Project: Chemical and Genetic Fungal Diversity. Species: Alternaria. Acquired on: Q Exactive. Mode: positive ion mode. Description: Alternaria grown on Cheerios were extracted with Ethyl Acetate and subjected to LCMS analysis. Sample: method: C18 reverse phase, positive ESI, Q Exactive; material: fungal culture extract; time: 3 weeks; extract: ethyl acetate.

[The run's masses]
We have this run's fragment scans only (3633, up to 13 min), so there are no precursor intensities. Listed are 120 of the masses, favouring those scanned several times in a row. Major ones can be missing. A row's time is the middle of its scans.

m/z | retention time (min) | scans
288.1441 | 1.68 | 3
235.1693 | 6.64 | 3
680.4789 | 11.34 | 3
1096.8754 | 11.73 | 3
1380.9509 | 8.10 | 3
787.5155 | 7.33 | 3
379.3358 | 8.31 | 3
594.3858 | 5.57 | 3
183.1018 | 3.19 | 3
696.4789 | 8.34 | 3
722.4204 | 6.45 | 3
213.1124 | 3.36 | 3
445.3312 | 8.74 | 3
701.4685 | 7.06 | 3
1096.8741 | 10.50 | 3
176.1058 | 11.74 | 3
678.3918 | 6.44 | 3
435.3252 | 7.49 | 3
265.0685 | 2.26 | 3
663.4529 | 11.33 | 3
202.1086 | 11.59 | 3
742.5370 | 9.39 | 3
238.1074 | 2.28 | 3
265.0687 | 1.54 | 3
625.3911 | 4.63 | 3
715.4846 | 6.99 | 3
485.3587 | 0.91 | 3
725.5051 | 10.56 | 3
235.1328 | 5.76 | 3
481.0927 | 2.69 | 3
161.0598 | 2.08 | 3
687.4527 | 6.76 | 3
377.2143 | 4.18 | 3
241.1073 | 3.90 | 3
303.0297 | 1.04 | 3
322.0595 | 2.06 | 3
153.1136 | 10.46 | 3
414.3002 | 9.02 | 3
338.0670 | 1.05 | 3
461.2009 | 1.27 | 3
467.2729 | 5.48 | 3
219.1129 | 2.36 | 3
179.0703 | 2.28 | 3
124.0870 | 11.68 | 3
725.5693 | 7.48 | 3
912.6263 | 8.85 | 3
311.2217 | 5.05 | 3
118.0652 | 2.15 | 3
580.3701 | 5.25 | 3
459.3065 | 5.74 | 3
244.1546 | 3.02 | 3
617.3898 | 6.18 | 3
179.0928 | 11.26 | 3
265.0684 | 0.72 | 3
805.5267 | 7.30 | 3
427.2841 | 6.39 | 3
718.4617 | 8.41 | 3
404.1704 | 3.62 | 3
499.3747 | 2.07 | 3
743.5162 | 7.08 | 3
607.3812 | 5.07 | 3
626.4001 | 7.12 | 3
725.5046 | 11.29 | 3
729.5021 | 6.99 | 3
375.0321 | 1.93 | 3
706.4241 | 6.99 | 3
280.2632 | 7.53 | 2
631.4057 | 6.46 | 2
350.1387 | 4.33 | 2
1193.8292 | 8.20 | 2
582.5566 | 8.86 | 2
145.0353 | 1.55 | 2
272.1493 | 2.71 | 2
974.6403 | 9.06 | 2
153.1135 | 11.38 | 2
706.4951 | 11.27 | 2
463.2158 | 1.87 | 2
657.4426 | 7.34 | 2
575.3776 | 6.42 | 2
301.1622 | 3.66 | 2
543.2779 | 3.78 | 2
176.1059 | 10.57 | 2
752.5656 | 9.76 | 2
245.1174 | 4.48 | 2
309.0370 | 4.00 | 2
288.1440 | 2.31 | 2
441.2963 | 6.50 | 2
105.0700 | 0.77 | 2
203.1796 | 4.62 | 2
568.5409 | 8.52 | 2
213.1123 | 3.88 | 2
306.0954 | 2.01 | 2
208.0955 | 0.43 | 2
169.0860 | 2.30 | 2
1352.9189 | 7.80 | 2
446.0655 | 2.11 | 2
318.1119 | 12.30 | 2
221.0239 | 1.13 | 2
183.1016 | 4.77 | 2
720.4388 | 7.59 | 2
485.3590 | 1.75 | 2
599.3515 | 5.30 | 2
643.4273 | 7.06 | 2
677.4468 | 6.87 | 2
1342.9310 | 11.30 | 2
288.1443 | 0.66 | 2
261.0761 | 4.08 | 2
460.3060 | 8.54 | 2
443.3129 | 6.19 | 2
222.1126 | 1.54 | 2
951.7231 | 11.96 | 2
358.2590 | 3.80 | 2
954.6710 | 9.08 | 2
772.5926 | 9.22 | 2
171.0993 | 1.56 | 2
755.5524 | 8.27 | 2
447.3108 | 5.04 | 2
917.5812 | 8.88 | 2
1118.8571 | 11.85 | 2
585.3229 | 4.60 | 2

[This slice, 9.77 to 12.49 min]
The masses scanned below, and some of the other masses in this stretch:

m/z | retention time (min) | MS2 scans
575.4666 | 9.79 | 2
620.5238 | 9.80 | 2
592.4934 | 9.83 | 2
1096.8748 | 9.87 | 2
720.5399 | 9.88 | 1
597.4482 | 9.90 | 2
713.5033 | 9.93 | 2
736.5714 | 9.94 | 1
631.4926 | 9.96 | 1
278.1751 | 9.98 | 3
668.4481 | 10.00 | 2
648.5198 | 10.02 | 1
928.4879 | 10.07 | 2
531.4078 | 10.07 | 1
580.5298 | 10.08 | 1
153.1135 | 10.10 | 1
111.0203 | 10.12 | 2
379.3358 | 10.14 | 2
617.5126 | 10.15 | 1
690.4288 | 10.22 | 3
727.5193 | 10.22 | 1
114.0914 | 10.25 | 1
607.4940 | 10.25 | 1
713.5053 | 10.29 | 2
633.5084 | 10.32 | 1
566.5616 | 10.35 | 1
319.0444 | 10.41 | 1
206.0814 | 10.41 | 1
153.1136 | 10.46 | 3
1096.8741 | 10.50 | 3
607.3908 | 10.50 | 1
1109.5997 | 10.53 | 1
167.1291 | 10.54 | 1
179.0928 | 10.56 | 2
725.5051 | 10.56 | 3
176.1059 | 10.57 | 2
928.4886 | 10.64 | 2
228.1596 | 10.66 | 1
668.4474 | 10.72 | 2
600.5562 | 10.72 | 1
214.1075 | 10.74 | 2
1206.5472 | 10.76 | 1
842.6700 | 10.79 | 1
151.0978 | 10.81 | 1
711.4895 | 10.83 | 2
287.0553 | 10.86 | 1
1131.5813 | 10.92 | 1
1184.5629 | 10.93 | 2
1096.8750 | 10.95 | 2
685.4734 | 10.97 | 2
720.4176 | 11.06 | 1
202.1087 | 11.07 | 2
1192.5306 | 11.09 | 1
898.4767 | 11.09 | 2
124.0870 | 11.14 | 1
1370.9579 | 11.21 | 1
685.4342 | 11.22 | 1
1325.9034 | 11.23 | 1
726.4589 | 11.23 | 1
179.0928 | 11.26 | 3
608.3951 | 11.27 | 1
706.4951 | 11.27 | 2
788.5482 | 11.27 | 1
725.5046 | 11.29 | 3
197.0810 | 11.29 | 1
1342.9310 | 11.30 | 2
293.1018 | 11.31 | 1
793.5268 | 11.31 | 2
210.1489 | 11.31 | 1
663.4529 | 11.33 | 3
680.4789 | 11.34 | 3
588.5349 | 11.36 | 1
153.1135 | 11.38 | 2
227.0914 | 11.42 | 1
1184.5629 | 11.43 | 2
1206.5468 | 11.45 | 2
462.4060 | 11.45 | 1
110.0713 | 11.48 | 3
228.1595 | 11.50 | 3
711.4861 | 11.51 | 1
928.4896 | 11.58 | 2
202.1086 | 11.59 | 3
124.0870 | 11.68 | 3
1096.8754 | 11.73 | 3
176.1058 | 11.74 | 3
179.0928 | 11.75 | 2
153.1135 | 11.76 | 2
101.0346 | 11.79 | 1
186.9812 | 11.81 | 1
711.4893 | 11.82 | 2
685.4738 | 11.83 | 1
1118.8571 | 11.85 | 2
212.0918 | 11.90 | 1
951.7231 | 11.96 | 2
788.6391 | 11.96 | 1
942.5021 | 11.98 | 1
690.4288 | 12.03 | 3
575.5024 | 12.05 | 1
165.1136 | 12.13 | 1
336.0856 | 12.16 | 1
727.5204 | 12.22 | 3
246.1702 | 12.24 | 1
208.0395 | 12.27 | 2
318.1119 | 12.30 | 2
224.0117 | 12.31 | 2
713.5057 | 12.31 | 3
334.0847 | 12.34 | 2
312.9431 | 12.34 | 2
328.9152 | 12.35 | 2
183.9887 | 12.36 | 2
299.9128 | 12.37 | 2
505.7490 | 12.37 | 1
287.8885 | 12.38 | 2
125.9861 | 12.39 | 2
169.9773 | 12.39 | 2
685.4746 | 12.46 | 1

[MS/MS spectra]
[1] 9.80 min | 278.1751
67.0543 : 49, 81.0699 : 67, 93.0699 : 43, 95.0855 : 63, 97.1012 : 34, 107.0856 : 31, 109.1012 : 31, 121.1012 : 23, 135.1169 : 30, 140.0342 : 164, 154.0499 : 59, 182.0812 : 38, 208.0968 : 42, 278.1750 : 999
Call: C16H24NO3+; most likely C16H23NO3 as [M+H]+. No structure assigned. Confidence 0.89.
Candidates for C16H23NO3 [M+H]+, with the chance of each:
- Cordypyridone B, C=CC1(C)CC(C)CC(C)C1c1c(O)ccn(O)c1=O, p=33%
- CC1CC(C)C2c3c(ccn(O)c3=O)OC(C)C2(C)C1, p=16%
- C=CCC1CC(C)CC(C)C1c1c(O)ccn(O)c1=O, p=12%
- Hypocrellutin A, CC1CC(C)C2c3c(ccn(O)c3=O)OC(C)(C1)C2C, p=10%
- other, p=29%
Fragment ions:
- 278.1750 C16H24NO3+ (precursor)
- 208.0968 C11H14NO3+ (loss of C5H10)
- 182.0812 C9H12NO3+ (loss of C7H12)
- 154.0499 C7H8NO3+ (loss of C9H16)
- 140.0342 C6H6NO3+ (loss of C10H18)
- 135.1169 C10H15+ (loss of C6H9NO3)
- 121.1012 C9H13+ (loss of C7H11NO3)
- 109.1012 C8H13+ (loss of C8H11NO3)
- 107.0856 C8H11+ (loss of C8H13NO3)
- 97.1012 C7H13+ (loss of C9H11NO3)
- 95.0855 C7H11+ (loss of C9H13NO3)
- 93.0699 C7H9+ (loss of C9H15NO3)
- 81.0699 C6H9+ (loss of C10H15NO3)
- 67.0543 C5H7+

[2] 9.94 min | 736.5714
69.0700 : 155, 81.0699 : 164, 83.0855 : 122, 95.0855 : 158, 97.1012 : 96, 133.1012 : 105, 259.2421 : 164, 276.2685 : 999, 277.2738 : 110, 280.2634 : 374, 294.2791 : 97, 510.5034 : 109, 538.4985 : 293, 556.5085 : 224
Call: C43H78NO8+; most likely C43H77NO8 as [M+H]+. No structure assigned. Confidence 0.94.
Fragment ions:
- 556.5085 C37H66NO2+ (loss of C6H12O6)
- 538.4985 C37H64NO+ (loss of C6H14O7)
- 510.5034 C36H64N+
- 294.2791 C19H36NO+
- 280.2634 C18H34NO+
- 276.2685 C19H34N+
- 259.2421 C19H31+
- 133.1012 C10H13+
- 97.1012 C7H13+
- 95.0855 C7H11+
- 83.0855 C6H11+
- 81.0699 C6H9+
- 69.0700 C5H9+

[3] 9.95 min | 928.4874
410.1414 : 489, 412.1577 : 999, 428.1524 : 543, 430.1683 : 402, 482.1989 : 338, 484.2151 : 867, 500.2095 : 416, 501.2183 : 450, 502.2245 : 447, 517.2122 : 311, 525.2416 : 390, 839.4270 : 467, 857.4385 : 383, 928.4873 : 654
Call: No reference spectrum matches. No confident formula.

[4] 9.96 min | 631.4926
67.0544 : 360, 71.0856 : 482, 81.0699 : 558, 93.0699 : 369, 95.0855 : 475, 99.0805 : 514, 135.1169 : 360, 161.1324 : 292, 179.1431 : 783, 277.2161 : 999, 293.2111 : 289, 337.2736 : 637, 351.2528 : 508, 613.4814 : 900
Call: C39H67O6+; most likely C39H66O6 as [M+H]+. No structure assigned. Confidence 0.97. Likely class: Glycerolipids.
Fragment ions:
- 613.4814 C39H65O5+ (loss of H2O)
- 351.2528 C21H35O4+
- 337.2736 C21H37O3+
- 293.2111 C18H29O3+
- 277.2161 C18H29O2+
- 179.1431 C12H19O+
- 161.1324 C12H17+
- 135.1169 C10H15+
- 99.0805 C6H11O+
- 95.0855 C7H11+
- 93.0699 C7H9+
- 81.0699 C6H9+
- 71.0856 C5H11+
- 67.0544 C5H7+

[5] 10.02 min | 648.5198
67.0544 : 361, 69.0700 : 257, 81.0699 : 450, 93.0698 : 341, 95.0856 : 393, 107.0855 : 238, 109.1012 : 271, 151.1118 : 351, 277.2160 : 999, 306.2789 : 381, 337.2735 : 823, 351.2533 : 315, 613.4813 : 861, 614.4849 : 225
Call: Comes out with scan 4, and the two masses fit one molecule, C39H66O6, as [M+H]+ there and [M+NH4]+ here. So this ion is probably C39H70NO6+.
Fragment ions:
- 613.4813 C39H65O5+ (loss of H2O + NH3)
- 351.2533 C21H35O4+
- 337.2735 C21H37O3+
- 306.2789 C20H36NO+
- 277.2160 C18H29O2+
- 151.1118 C10H15O+
- 109.1012 C8H13+
- 107.0855 C8H11+
- 95.0856 C7H11+
- 93.0698 C7H9+
- 81.0699 C6H9+
- 69.0700 C5H9+
- 67.0544 C5H7+

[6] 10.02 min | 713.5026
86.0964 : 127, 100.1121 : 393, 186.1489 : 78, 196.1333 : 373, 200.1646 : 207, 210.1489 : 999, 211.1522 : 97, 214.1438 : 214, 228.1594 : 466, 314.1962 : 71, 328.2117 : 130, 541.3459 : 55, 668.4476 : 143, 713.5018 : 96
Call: Level 4: C37H69N4O9+.
Fragment ions:
- 713.5018 C37H69N4O9+ (precursor)
- 668.4476 C35H62N3O9+ (loss of C2H7N)
- 541.3459 C28H49N2O8+ (loss of C9H20N2O)
- 328.2117 C17H30NO5+
- 314.1962 C16H28NO5+
- 228.1594 C12H22NO3+
- 214.1438 C11H20NO3+
- 210.1489 C12H20NO2+
- 200.1646 C11H22NO2+
- 196.1333 C11H18NO2+
- 186.1489 C10H20NO2+
- 100.1121 C6H14N+
- 86.0964 C5H12N+

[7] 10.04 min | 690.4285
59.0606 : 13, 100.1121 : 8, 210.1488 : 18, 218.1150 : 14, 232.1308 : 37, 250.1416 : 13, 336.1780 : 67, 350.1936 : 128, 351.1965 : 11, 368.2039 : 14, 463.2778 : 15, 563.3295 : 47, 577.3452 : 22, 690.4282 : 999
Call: C35H61N3NaO9+; most likely C35H61N3O9 as [M+Na]+. No structure assigned. Confidence 0.91. Likely class: Peptidomimetics.
Fragment ions:
- 690.4282 C35H61N3NaO9+ (precursor)
- 577.3452 C29H50N2NaO8+ (loss of C6H11NO)
- 563.3295 C28H48N2NaO8+ (loss of C7H13NO)
- 463.2778 C23H40N2NaO6+
- 250.1416 C12H21NNaO3+
- 232.1308 C12H19NNaO2+
- 218.1150 C11H17NNaO2+
- 210.1488 C12H20NO2+
- 100.1121 C6H14N+
- 59.0606 C2H7N2+

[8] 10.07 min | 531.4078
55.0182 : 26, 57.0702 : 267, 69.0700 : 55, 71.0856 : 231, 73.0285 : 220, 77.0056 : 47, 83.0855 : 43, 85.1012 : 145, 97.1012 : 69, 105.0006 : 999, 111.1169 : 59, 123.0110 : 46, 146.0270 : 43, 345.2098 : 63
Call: [M+H]+ of C30H58O5S; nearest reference CCCCCCCCCCCCOC(=O)CCSCCC(=O)OCCCCCCC(O)CCCCC, or a close isomer. Chain isomers are possible. Class: Organic acids and derivatives > Carboxylic acids and derivatives.
Fragment ions:
- 345.2098 C18H33O4S+ (loss of C12H26O)
- 123.0110 C3H7O3S+
- 111.1169 C8H15+
- 105.0006 C3H5O2S+
- 97.1012 C7H13+
- 85.1012 C6H13+
- 83.0855 C6H11+
- 77.0056 C2H5OS+
- 73.0285 C3H5O2+
- 71.0856 C5H11+

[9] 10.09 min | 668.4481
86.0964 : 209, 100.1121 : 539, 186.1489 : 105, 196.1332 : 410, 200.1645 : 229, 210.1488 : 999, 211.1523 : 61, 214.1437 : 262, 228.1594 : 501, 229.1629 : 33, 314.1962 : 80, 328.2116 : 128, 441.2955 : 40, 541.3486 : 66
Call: [M+H]+ of C35H61N3O9; a weak lead is CCC(C)C1C(=O)OC(C(C)C)C(=O)N(C)C(CC(C)C)C(=O)OC(C(C)C)C(=O)N(C)C(C(C)C)C(=O)OC(C(C)C)C(=O)N1C or something close to it. Confidence 0.53. Likely class: Peptidomimetics.
Fragment ions:
- 541.3486 C28H49N2O8+ (loss of C7H13NO)
- 441.2955 C23H41N2O6+
- 328.2116 C17H30NO5+
- 314.1962 C16H28NO5+
- 228.1594 C12H22NO3+
- 214.1437 C11H20NO3+
- 210.1488 C12H20NO2+
- 200.1645 C11H22NO2+
- 196.1332 C11H18NO2+
- 186.1489 C10H20NO2+
- 100.1121 C6H14N+
- 86.0964 C5H12N+

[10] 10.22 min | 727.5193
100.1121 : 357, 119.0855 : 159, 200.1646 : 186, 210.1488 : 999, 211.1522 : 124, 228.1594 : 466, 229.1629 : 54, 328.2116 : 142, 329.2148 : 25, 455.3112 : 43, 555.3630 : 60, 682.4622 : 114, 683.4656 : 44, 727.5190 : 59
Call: Ion formula probably C38H71N4O9+. Confidence 0.59.
Fragment ions:
- 727.5190 C38H71N4O9+ (precursor)
- 682.4622 C36H64N3O9+ (loss of C2H7N)
- 555.3630 C29H51N2O8+ (loss of C9H20N2O)
- 455.3112 C24H43N2O6+
- 328.2116 C17H30NO5+
- 228.1594 C12H22NO3+
- 210.1488 C12H20NO2+
- 200.1646 C11H22NO2+
- 119.0855 C9H11+
- 100.1121 C6H14N+

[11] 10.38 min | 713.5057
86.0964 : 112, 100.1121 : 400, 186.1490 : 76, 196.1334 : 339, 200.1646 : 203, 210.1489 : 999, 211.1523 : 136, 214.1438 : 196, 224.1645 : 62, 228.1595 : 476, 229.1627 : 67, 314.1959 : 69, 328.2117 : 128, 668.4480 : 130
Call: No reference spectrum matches. No confident formula. Losses from the precursor: C2H7N to 668.4480. Fragments with one fitting formula: 100.1121 C6H14N+, 86.0964 C5H12N+.

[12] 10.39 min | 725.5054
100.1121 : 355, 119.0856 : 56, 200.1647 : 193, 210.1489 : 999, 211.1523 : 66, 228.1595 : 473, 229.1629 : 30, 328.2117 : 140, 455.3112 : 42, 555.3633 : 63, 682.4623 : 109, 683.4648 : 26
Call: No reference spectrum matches. No confident formula. Fragments with one fitting formula: 119.0856 C9H11+, 100.1121 C6H14N+.

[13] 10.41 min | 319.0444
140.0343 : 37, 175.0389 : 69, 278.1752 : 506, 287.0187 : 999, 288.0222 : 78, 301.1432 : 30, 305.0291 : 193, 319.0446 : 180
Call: C15H11O8+; most likely C15H10O8 as [M+H]+. No structure assigned. Another ion of the same compound would help confirm this. Confidence 0.72.
Fragment ions:
- 319.0446 C15H11O8+ (precursor)
- 305.0291 C14H9O8+ (loss of CH2)
- 175.0389 C10H7O3+ (loss of C5H4O5)

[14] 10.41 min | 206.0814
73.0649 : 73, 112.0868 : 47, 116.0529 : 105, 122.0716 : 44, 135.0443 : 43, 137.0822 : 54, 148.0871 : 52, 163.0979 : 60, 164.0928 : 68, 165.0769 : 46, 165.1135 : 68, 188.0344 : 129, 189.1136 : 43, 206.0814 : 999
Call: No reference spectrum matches. No confident formula. Fragments with one fitting formula: 148.0871 C8H10N3+, 137.0822 C6H9N4+, 112.0868 C5H10N3+, 73.0649 C4H9O+.

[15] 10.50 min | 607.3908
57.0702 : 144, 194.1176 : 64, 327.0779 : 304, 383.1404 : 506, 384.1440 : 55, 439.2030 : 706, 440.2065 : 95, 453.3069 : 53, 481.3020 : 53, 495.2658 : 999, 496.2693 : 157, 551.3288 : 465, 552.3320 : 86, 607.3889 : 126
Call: C38H56O4P+; most likely C38H55O4P as [M+H]+. No structure assigned. Confidence 0.95. Likely class: Organic phosphoric acids and derivatives.
Candidates for C38H55O4P [M+H]+, with the chance of each:
- CC(C)(C)c1ccc(OP(=O)(Oc2ccc(C(C)(C)C)cc2C(C)(C)C)Oc2ccc(C(C)(C)C)cc2C(C)(C)C)cc1 (in silico), p=15%
- (2-tert-butylphenyl) bis(2,4-ditert-butylphenyl) phosphate, CC(C)(C)c1ccc(OP(=O)(Oc2ccccc2C(C)(C)C)Oc2ccc(C(C)(C)C)cc2C(C)(C)C)c(C(C)(C)C)c1, p=14%
- other, p=71%
Fragment ions:
- 607.3889 C38H56O4P+ (precursor)
- 551.3288 C34H48O4P+ (loss of C4H8)
- 495.2658 C30H40O4P+ (loss of C8H16)
- 439.2030 C26H32O4P+ (loss of C12H24)
- 383.1404 C22H24O4P+
- 327.0779 C18H16O4P+
- 57.0702 C4H9+

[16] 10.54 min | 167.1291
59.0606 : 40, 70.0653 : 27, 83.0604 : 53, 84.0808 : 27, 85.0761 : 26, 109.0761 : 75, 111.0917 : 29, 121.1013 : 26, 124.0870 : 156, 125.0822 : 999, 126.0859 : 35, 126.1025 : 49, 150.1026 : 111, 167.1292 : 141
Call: C8H15N4+; most likely C8H14N4 as [M+H]+. No structure assigned. Confidence 0.88.
Fragment ions:
- 167.1292 C8H15N4+ (precursor)
- 150.1026 C8H12N3+ (loss of NH3)
- 126.1025 C6H12N3+ (loss of C2H3N)
- 125.0822 C5H9N4+ (loss of C3H6)
- 124.0870 C6H10N3+ (loss of C2H5N)
- 109.0761 C6H9N2+ (loss of C2H6N2)
- 83.0604 C4H7N2+ (loss of C4H8N2)
- 59.0606 C2H7N2+ (loss of C6H8N2)

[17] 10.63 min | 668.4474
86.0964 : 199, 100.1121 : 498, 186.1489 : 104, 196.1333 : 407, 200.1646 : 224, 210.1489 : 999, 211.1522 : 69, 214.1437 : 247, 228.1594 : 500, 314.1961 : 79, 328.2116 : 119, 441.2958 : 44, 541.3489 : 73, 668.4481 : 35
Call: [M+H]+ of C35H61N3O9; a weak lead is CCC(C)C1C(=O)OC(C(C)C)C(=O)N(C)C(CC(C)C)C(=O)OC(C(C)C)C(=O)N(C)C(C(C)C)C(=O)OC(C(C)C)C(=O)N1C or something close to it. Confidence 0.53. Likely class: Peptidomimetics.
Fragment ions:
- 668.4481 C35H62N3O9+ (precursor)
- 541.3489 C28H49N2O8+ (loss of C7H13NO)
- 441.2958 C23H41N2O6+
- 328.2116 C17H30NO5+
- 314.1961 C16H28NO5+
- 228.1594 C12H22NO3+
- 214.1437 C11H20NO3+
- 210.1489 C12H20NO2+
- 200.1646 C11H22NO2+
- 196.1333 C11H18NO2+
- 186.1489 C10H20NO2+
- 100.1121 C6H14N+
- 86.0964 C5H12N+

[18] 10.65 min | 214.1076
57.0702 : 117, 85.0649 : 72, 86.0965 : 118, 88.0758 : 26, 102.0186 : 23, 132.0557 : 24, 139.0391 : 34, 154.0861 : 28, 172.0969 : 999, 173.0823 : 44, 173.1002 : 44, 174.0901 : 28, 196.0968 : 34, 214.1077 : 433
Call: C10H16NO4+; most likely C10H15NO4 as [M+H]+. No structure assigned. Confidence 0.72.
Fragment ions:
- 214.1077 C10H16NO4+ (precursor)
- 172.0969 C8H14NO3+ (loss of C2H2O)
- 86.0965 C5H12N+ (loss of C5H4O4)
- 85.0649 C5H9O+ (loss of C5H7NO3)
- 57.0702 C4H9+ (loss of C6H7NO4)

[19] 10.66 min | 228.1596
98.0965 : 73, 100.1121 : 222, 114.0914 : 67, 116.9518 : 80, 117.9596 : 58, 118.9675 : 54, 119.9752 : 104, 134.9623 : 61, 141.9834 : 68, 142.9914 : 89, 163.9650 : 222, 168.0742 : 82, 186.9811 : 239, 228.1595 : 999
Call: Ion formula C12H22NO3+; adduct and structure open. Another ion of the same compound would help confirm this.

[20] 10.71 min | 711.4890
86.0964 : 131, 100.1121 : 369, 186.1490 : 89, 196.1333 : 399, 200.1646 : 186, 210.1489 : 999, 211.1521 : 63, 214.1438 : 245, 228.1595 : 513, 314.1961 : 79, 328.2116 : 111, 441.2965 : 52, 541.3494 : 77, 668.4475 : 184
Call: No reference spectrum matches. Candidate ion formulas, none certain: C37H67N4O9+ 0.16. Fragments with one fitting formula: 100.1121 C6H14N+, 86.0964 C5H12N+.

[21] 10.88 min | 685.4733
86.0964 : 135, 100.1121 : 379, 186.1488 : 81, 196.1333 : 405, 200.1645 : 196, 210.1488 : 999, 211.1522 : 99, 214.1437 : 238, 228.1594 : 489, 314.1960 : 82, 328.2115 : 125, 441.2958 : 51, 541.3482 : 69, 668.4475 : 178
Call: C35H65N4O9+; most likely C35H61N3O9 as [M+NH4]+. No structure assigned. Confidence 1.00. Likely class: Peptidomimetics.
Candidates for C35H61N3O9 [M+NH4]+, with the chance of each:
- Enniatin A1, CCC(C)C1C(=O)OC(C(C)C)C(=O)N(C)C(C(C)CC)C(=O)OC(C(C)C)C(=O)N(C)C(C(C)C)C(=O)OC(C(C)C)C(=O)N1C, p=10%
- CCC(C)C1C(=O)OC(C(C)C)C(=O)N(C)C(CC(C)C)C(=O)OC(C(C)C)C(=O)N(C)C(C(C)C)C(=O)OC(C(C)C)C(=O)N1C, p=3%
- other, p=87%
Fragment ions:
- 668.4475 C35H62N3O9+ (loss of NH3)
- 541.3482 C28H49N2O8+ (loss of C7H16N2O)
- 441.2958 C23H41N2O6+
- 328.2115 C17H30NO5+
- 314.1960 C16H28NO5+
- 228.1594 C12H22NO3+
- 214.1437 C11H20NO3+
- 210.1488 C12H20NO2+
- 200.1645 C11H22NO2+
- 196.1333 C11H18NO2+
- 186.1488 C10H20NO2+
- 100.1121 C6H14N+
- 86.0964 C5H12N+

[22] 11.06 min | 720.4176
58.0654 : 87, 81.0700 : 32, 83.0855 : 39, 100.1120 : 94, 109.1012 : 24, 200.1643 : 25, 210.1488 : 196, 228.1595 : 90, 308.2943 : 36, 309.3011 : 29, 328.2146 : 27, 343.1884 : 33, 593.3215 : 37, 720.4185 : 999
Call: Ion formula probably C36H63KN3O9+. Confidence 0.52.
Fragment ions:
- 720.4185 C36H63KN3O9+ (precursor)
- 343.1884 C16H32KO5+
- 328.2146 C18H31KN3+
- 308.2943 C20H38NO+
- 228.1595 C12H22NO3+
- 210.1488 C12H20NO2+
- 200.1643 C11H22NO2+
- 109.1012 C8H13+
- 100.1120 C6H14N+
- 83.0855 C6H11+
- 81.0700 C6H9+
- 58.0654 C3H8N+

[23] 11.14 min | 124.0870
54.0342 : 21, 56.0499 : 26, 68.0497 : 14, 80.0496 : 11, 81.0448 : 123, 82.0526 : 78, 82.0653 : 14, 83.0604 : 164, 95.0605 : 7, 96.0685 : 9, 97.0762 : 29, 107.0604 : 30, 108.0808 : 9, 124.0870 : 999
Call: Ion formula C6H10N3+; adduct and structure open. Confidence 1.00.
Fragment ions:
- 124.0870 C6H10N3+ (precursor)
- 107.0604 C6H7N2+ (loss of NH3)
- 97.0762 C5H9N2+ (loss of HCN)
- 95.0605 C5H7N2+ (loss of CH3N)
- 83.0604 C4H7N2+ (loss of C2H3N)
- 82.0653 C5H8N+ (loss of CH2N2)
- 81.0448 C4H5N2+ (loss of C2H5N)
- 80.0496 C5H6N+ (loss of CH4N2)
- 68.0497 C4H6N+ (loss of C2H4N2)
- 56.0499 C3H6N+ (loss of C3H4N2)
- 54.0342 C3H4N+ (loss of C3H6N2)

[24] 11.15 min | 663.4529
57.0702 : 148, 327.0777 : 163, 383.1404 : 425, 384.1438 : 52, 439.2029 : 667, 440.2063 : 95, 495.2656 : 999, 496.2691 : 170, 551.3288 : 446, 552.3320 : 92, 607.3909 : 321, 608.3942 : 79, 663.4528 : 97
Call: [M+H]+, C42H63O4P, CC(C)(C)c1ccc(OP(=O)(Oc2ccc(C(C)(C)C)cc2C(C)(C)C)Oc2ccc(C(C)(C)C)cc2C(C)(C)C)c(C(C)(C)C)c1, Tris(2,4-di-tert-butylphenyl)phosphate [level 2]. (Organic phosphoric acids and derivatives).
Fragment ions:
- 663.4528 C42H64O4P+ (precursor)
- 607.3909 C38H56O4P+ (loss of C4H8)
- 551.3288 C34H48O4P+ (loss of C8H16)
- 495.2656 C30H40O4P+ (loss of C12H24)
- 439.2029 C26H32O4P+
- 383.1404 C22H24O4P+
- 327.0777 C18H16O4P+

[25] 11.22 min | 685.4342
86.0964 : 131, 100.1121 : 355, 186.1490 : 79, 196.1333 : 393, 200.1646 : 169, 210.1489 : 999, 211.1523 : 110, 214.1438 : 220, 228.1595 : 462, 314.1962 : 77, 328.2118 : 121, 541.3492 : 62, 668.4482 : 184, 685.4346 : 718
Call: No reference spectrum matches. No confident formula. Fragments with one fitting formula: 100.1121 C6H14N+, 86.0964 C5H12N+.

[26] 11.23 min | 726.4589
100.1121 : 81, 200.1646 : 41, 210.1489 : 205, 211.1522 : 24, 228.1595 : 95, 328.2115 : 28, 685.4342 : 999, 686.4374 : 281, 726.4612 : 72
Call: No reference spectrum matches. Candidate ion formulas, none certain: C42H64NO9+ 0.24. Fragments with one fitting formula: 100.1121 C6H14N+.

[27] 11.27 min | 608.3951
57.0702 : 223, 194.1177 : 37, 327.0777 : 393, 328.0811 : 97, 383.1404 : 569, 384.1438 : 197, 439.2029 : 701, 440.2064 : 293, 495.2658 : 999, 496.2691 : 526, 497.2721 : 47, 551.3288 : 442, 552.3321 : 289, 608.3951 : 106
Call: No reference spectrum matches. No confident formula. Losses from the precursor: C4H8 to 552.3321. Fragments with one fitting formula: 57.0702 C4H9+.

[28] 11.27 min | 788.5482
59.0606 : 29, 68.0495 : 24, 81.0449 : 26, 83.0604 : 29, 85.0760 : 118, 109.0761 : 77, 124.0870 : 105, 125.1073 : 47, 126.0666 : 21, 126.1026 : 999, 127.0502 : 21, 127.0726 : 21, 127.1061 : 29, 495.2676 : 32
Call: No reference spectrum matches. No confident formula. Fragments with one fitting formula: 126.1026 C6H12N3+, 124.0870 C6H10N3+, 109.0761 C6H9N2+, 85.0760 C4H9N2+.

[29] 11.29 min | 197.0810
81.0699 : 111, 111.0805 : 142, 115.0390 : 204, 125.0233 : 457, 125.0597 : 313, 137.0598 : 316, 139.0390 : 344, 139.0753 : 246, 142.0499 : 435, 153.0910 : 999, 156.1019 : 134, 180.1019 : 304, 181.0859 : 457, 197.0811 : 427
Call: Ion formula C10H13O4+; adduct and structure open. Confidence 0.99.
Fragment ions:
- 197.0811 C10H13O4+ (precursor)
- 153.0910 C9H13O2+ (loss of CO2)
- 139.0753 C8H11O2+ (loss of C2H2O2)
- 139.0390 C7H7O3+ (loss of C3H6O)
- 137.0598 C8H9O2+ (loss of C2H4O2)
- 125.0597 C7H9O2+ (loss of C3H4O2)
- 125.0233 C6H5O3+ (loss of C4H8O)
- 115.0390 C5H7O3+ (loss of C5H6O)
- 111.0805 C7H11O+ (loss of C3H2O3)
- 81.0699 C6H9+ (loss of C4H4O4)

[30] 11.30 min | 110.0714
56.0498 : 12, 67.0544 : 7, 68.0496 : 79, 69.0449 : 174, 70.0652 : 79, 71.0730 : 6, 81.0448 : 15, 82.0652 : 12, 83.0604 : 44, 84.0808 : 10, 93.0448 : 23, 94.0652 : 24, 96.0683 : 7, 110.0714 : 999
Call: Ion formula C5H8N3+; adduct and structure open. Confidence 1.00.
Fragment ions:
- 110.0714 C5H8N3+ (precursor)
- 93.0448 C5H5N2+ (loss of NH3)
- 83.0604 C4H7N2+ (loss of HCN)
- 81.0448 C4H5N2+ (loss of CH3N)
- 70.0652 C4H8N+ (loss of CN2)
- 69.0449 C3H5N2+ (loss of C2H3N)
- 68.0496 C4H6N+ (loss of CH2N2)
- 56.0498 C3H6N+ (loss of C2H2N2)

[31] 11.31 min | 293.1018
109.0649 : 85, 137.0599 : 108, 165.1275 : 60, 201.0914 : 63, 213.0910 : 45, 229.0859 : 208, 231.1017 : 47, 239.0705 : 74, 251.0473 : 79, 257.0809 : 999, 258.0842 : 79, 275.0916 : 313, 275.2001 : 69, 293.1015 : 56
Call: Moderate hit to Altenuene, COc1cc(O)c2c(c1)C1=CC(O)C(O)CC1(C)OC2=O; C15H16O6 as [M+H]+. The formula is firmer than the structure. (Benzopyrans).
Fragment ions:
- 293.1015 C15H17O6+ (precursor)
- 275.0916 C15H15O5+ (loss of H2O)
- 257.0809 C15H13O4+ (loss of 2 H2O)
- 239.0705 C15H11O3+ (loss of 3 H2O)
- 231.1017 C14H15O3+ (loss of CH2O3)
- 229.0859 C14H13O3+ (loss of CH2O2 + H2O)
- 213.0910 C14H13O2+ (loss of CH4O4)
- 201.0914 C13H13O2+ (loss of C2H4O4)

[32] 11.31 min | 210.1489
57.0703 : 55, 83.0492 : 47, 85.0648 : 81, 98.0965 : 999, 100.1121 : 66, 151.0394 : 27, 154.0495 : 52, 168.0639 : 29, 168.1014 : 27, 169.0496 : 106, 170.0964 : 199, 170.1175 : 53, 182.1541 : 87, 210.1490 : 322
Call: Ion formula C12H20NO2+; adduct and structure open. May be an in-source fragment. Confidence 0.99.
Fragment ions:
- 210.1490 C12H20NO2+ (precursor)
- 182.1541 C11H20NO+ (loss of CO)
- 170.1175 C9H16NO2+ (loss of C3H4)
- 100.1121 C6H14N+ (loss of C6H6O2)
- 98.0965 C6H12N+ (loss of C6H8O2)
- 85.0648 C5H9O+ (loss of C7H11NO)
- 83.0492 C5H7O+ (loss of C7H13NO)
- 57.0703 C4H9+ (loss of C8H11NO2)

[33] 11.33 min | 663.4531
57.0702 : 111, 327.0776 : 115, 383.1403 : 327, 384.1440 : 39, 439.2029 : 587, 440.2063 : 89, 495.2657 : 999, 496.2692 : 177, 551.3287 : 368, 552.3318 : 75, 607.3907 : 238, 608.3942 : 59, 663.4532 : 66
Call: Neutral formula C42H63O4P ([M+H]+); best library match Tris(2,4-di-tert-butylphenyl)phosphate, SMILES CC(C)(C)c1ccc(OP(=O)(Oc2ccc(C(C)(C)C)cc2C(C)(C)C)Oc2ccc(C(C)(C)C)cc2C(C)(C)C)c(C(C)(C)C)c1. Class: Organic acids and derivatives > Organic phosphoric acids and derivatives.
Fragment ions:
- 663.4532 C42H64O4P+ (precursor)
- 607.3907 C38H56O4P+ (loss of C4H8)
- 551.3287 C34H48O4P+ (loss of C8H16)
- 495.2657 C30H40O4P+ (loss of C12H24)
- 439.2029 C26H32O4P+
- 383.1403 C22H24O4P+
- 327.0776 C18H16O4P+

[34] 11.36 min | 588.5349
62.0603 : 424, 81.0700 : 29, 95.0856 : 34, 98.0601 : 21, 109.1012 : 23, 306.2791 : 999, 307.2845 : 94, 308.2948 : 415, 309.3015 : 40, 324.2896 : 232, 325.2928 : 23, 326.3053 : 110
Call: C38H70NO3+; most likely C38H69NO3 as [M+H]+. No structure assigned. Confidence 0.92. Likely class: Fatty Acyls.
Candidates for C38H69NO3 [M+H]+, with the chance of each:
- CCCCCC=CCC=CCCCCCCCC(=O)NCCOC(=O)CCCCCCCC=CCCCCCCCC (in silico), p=19%
- other, p=81%
Fragment ions:
- 326.3053 C20H40NO2+
- 324.2896 C20H38NO2+
- 308.2948 C20H38NO+
- 306.2791 C20H36NO+
- 62.0603 C2H8NO+

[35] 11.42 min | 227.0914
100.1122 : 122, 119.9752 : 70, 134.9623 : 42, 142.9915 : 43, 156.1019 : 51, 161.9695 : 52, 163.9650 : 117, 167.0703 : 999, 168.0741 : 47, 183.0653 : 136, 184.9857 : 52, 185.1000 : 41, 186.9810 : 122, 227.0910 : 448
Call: C11H15O5+; most likely C11H14O5 as [M+H]+. No structure assigned. Confidence 0.80.
Fragment ions:
- 227.0910 C11H15O5+ (precursor)
- 183.0653 C9H11O4+ (loss of C2H4O)
- 167.0703 C9H11O3+ (loss of C2H4O2)

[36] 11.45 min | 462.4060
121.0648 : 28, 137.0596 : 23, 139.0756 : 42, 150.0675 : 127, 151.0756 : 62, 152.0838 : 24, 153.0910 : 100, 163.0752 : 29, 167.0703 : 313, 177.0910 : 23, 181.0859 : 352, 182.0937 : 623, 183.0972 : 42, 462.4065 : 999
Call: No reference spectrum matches. Candidate ion formulas, none certain: C26H57NO3P+ 0.10.

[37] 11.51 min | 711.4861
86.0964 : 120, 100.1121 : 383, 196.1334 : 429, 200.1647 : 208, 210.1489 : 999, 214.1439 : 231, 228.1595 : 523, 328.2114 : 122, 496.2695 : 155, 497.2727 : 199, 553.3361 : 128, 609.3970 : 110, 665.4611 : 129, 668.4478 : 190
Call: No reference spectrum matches. No confident formula. Fragments with one fitting formula: 100.1121 C6H14N+, 86.0964 C5H12N+.

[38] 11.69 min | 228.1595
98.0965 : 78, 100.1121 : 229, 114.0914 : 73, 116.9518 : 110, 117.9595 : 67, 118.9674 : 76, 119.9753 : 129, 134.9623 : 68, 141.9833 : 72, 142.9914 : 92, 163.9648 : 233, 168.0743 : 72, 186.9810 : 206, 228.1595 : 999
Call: Ion formula probably C12H22NO3+. May be an in-source fragment.

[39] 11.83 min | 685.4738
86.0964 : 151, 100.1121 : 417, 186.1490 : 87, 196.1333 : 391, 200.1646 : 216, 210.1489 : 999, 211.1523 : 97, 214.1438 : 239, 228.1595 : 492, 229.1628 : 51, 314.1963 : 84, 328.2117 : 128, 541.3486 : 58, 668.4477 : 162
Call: C35H65N4O9+; most likely C35H61N3O9 as [M+NH4]+. No structure assigned. Confidence 1.00. Likely class: Peptidomimetics.
Candidates for C35H61N3O9 [M+NH4]+, with the chance of each:
- Enniatin A1, CCC(C)C1C(=O)OC(C(C)C)C(=O)N(C)C(C(C)CC)C(=O)OC(C(C)C)C(=O)N(C)C(C(C)C)C(=O)OC(C(C)C)C(=O)N1C, p=10%
- CCC(C)C1C(=O)OC(C(C)C)C(=O)N(C)C(CC(C)C)C(=O)OC(C(C)C)C(=O)N(C)C(C(C)C)C(=O)OC(C(C)C)C(=O)N1C, p=3%
- other, p=87%
Fragment ions:
- 668.4477 C35H62N3O9+ (loss of NH3)
- 541.3486 C28H49N2O8+ (loss of C7H16N2O)
- 328.2117 C17H30NO5+
- 314.1963 C16H28NO5+
- 228.1595 C12H22NO3+
- 214.1438 C11H20NO3+
- 210.1489 C12H20NO2+
- 200.1646 C11H22NO2+
- 196.1333 C11H18NO2+
- 186.1490 C10H20NO2+
- 100.1121 C6H14N+
- 86.0964 C5H12N+

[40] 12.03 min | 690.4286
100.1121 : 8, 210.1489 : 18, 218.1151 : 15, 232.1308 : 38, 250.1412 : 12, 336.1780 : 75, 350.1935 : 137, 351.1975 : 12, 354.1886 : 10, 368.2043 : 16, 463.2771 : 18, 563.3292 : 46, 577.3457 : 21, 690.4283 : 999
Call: C35H61N3NaO9+; most likely C35H61N3O9 as [M+Na]+. No structure assigned. Confidence 0.91. Likely class: Peptidomimetics.
Fragment ions:
- 690.4283 C35H61N3NaO9+ (precursor)
- 577.3457 C29H50N2NaO8+ (loss of C6H11NO)
- 563.3292 C28H48N2NaO8+ (loss of C7H13NO)
- 463.2771 C23H40N2NaO6+
- 250.1412 C12H21NNaO3+
- 232.1308 C12H19NNaO2+
- 218.1151 C11H17NNaO2+
- 210.1489 C12H20NO2+
- 100.1121 C6H14N+

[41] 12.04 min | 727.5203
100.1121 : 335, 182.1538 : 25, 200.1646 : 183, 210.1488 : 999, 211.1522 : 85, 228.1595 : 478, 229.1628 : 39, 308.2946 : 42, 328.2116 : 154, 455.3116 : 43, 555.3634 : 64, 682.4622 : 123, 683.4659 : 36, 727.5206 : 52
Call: Ion formula probably C38H71N4O9+. Confidence 0.59.
Fragment ions:
- 727.5206 C38H71N4O9+ (precursor)
- 682.4622 C36H64N3O9+ (loss of C2H7N)
- 555.3634 C29H51N2O8+ (loss of C9H20N2O)
- 455.3116 C24H43N2O6+
- 328.2116 C17H30NO5+
- 308.2946 C20H38NO+
- 228.1595 C12H22NO3+
- 210.1488 C12H20NO2+
- 200.1646 C11H22NO2+
- 100.1121 C6H14N+

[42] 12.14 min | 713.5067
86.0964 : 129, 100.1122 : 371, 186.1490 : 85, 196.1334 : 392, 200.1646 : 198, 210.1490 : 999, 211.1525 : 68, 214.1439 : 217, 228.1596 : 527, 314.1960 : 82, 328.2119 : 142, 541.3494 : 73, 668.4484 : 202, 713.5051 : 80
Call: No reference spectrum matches. Candidate ion formulas, none certain: C37H69N4O9+ 0.33. Losses from the precursor: C2H7N to 668.4484. Fragments with one fitting formula: 100.1122 C6H14N+, 86.0964 C5H12N+.

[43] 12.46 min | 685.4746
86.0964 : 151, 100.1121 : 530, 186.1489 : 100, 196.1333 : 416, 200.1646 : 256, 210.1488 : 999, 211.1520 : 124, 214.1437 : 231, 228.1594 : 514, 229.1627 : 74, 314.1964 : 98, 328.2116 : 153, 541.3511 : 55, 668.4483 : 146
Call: C35H65N4O9+; most likely C35H61N3O9 as [M+NH4]+. No structure assigned. Confidence 1.00. Likely class: Peptidomimetics.
Candidates for C35H61N3O9 [M+NH4]+, with the chance of each:
- Enniatin A1, CCC(C)C1C(=O)OC(C(C)C)C(=O)N(C)C(C(C)CC)C(=O)OC(C(C)C)C(=O)N(C)C(C(C)C)C(=O)OC(C(C)C)C(=O)N1C, p=10%
- CCC(C)C1C(=O)OC(C(C)C)C(=O)N(C)C(CC(C)C)C(=O)OC(C(C)C)C(=O)N(C)C(C(C)C)C(=O)OC(C(C)C)C(=O)N1C, p=3%
- other, p=87%
Fragment ions:
- 668.4483 C35H62N3O9+ (loss of NH3)
- 541.3511 C33H49O6+
- 328.2116 C17H30NO5+
- 314.1964 C16H28NO5+
- 228.1594 C12H22NO3+
- 214.1437 C11H20NO3+
- 210.1488 C12H20NO2+
- 200.1646 C11H22NO2+
- 196.1333 C11H18NO2+
- 186.1489 C10H20NO2+
- 100.1121 C6H14N+
- 86.0964 C5H12N+

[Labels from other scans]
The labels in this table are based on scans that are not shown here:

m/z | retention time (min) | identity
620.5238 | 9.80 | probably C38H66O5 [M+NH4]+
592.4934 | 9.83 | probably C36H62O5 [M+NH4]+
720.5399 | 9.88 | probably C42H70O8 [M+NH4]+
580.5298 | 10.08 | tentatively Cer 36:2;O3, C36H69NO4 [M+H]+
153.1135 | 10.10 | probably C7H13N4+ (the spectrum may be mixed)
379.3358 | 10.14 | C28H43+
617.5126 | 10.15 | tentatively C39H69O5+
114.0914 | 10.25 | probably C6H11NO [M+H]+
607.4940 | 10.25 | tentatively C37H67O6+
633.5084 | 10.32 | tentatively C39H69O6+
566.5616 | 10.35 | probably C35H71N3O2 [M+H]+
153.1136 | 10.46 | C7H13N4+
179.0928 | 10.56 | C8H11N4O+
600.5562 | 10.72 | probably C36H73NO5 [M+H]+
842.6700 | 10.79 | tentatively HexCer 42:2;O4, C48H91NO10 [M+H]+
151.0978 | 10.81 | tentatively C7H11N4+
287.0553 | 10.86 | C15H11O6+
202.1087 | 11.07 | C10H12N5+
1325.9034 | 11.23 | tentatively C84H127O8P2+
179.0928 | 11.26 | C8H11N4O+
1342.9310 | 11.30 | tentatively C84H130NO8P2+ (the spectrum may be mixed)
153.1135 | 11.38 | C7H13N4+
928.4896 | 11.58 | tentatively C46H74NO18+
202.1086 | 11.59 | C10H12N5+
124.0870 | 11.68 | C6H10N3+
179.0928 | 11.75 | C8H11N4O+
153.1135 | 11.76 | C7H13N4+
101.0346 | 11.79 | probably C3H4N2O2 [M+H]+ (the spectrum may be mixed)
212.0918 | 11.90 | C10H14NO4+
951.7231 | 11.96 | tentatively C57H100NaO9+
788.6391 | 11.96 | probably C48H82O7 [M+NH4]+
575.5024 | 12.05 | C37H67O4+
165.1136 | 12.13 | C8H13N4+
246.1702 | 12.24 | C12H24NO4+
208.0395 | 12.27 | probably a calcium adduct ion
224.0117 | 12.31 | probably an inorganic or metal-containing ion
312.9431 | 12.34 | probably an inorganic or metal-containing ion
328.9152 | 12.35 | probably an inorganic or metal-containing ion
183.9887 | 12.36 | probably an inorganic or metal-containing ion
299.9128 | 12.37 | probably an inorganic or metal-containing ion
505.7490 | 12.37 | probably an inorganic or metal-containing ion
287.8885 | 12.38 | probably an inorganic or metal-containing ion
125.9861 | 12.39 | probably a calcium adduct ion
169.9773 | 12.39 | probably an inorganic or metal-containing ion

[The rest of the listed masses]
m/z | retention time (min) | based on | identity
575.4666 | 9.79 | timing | probably [M+H]+ of the molecule that gives 592.4934 (C36H62O5)
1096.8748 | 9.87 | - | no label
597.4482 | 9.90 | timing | probably [M+Na]+ of the molecule that gives 592.4934 (C36H62O5)
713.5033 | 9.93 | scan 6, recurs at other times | C37H69N4O9+ (perhaps background, or a peak's tail)
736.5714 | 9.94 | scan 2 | probably C43H77NO8 [M+H]+
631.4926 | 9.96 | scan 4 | probably C39H66O6 [M+H]+
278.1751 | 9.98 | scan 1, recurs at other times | probably C16H23NO3 [M+H]+ (perhaps background, or a peak's tail)
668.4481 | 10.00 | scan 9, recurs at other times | tentatively CCC(C)C1C(=O)OC(C(C)C)C(=O)N(C)C(CC(C)C)C(=O)OC(C(C)C)C(=O)N(C)C(C(C)C)C(=O)OC(C(C)C)C(=O)N1C or an isomer, C35H61N3O9 [M+H]+ (perhaps background, or a peak's tail)
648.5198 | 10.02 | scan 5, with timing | probably [M+NH4]+ of the molecule that gives 631.4926 (C39H66O6)
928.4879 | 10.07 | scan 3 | no label
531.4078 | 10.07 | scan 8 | tentatively CCCCCCCCCCCCOC(=O)CCSCCC(=O)OCCCCCCC(O)CCCCC or an isomer, C30H58O5S [M+H]+, usually a lab contaminant
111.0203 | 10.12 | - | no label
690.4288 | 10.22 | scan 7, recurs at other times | probably C35H61N3O9 [M+Na]+ (perhaps background, or a peak's tail)
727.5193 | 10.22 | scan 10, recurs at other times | tentatively C38H71N4O9+ (perhaps background, or a peak's tail)
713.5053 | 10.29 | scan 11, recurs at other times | no label (perhaps background, or a peak's tail)
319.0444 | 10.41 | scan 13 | probably C15H10O8 [M+H]+
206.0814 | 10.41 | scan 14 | no label
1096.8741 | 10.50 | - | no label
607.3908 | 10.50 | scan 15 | probably C38H55O4P [M+H]+
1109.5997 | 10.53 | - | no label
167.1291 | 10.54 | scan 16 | probably C8H14N4 [M+H]+
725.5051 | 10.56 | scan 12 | no label
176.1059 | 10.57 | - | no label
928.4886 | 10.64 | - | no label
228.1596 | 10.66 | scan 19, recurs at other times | probably C12H22NO3+ (perhaps background, or a peak's tail)
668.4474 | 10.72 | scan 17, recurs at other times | tentatively CCC(C)C1C(=O)OC(C(C)C)C(=O)N(C)C(CC(C)C)C(=O)OC(C(C)C)C(=O)N(C)C(C(C)C)C(=O)OC(C(C)C)C(=O)N1C or an isomer, C35H61N3O9 [M+H]+ (perhaps background, or a peak's tail)
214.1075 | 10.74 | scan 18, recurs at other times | probably C10H15NO4 [M+H]+ (perhaps background, or a peak's tail)
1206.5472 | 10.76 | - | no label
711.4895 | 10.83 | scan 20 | no label
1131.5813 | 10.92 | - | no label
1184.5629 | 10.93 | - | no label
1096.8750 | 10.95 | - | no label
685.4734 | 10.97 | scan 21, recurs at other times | probably C35H61N3O9 [M+NH4]+ (perhaps background, or a peak's tail)
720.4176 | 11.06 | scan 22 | tentatively C36H63KN3O9+
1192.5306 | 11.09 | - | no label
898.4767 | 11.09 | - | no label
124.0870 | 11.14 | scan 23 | C6H10N3+
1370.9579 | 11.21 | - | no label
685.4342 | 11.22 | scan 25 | no label
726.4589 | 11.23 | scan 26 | no label
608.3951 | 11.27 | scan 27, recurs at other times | no label (perhaps background, or a peak's tail)
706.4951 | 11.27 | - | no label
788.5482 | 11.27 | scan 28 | no label
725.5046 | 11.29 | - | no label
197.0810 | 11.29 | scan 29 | C10H13O4+
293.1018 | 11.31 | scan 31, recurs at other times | tentatively Altenuene or an isomer, C15H16O6 [M+H]+ (perhaps background, or a peak's tail)
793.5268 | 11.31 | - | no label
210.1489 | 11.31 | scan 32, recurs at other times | C12H20NO2+ (perhaps background, or a peak's tail)
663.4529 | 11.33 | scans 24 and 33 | putatively Tris(2,4-di-tert-butylphenyl)phosphate, C42H63O4P [M+H]+, usually a lab contaminant
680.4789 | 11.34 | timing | probably [M+NH4]+ of the molecule that gives 663.4529 (putatively Tris(2,4-di-tert-butylphenyl)phosphate), usually a lab contaminant
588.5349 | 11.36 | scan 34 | probably C38H69NO3 [M+H]+
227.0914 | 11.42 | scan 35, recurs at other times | probably C11H14O5 [M+H]+ (perhaps background, or a peak's tail)
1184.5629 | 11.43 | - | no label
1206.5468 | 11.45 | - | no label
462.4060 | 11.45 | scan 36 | no label
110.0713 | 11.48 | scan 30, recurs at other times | C5H8N3+ (perhaps background, or a peak's tail)
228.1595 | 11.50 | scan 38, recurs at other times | tentatively C12H22NO3+ (perhaps background, or a peak's tail)
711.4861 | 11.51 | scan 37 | no label
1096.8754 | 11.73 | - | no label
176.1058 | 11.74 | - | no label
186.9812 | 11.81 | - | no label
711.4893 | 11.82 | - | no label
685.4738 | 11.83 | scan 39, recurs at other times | probably C35H61N3O9 [M+NH4]+ (perhaps background, or a peak's tail)
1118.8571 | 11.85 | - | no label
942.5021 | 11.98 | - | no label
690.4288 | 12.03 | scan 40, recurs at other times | probably C35H61N3O9 [M+Na]+ (perhaps background, or a peak's tail)
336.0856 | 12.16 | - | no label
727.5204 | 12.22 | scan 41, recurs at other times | tentatively C38H71N4O9+ (perhaps background, or a peak's tail)
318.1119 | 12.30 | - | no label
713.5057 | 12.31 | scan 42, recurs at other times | no label (perhaps background, or a peak's tail)
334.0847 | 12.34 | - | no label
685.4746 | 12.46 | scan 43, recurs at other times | probably C35H61N3O9 [M+NH4]+ (perhaps background, or a peak's tail)

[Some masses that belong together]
- At 9.83 min, 3 masses probably come from one molecule, C36H62O5: 592.4934 [M+NH4]+, 575.4666 [M+H]+ and 597.4482 [M+Na]+.
- At 9.96 min, 2 masses probably come from one molecule, C39H66O6: 631.4926 [M+H]+ and 648.5198 [M+NH4]+.
- At 11.33 min, 2 masses probably come from one molecule, putatively Tris(2,4-di-tert-butylphenyl)phosphate (C42H63O4P), usually a lab contaminant: 663.4529 [M+H]+ and 680.4789 [M+NH4]+.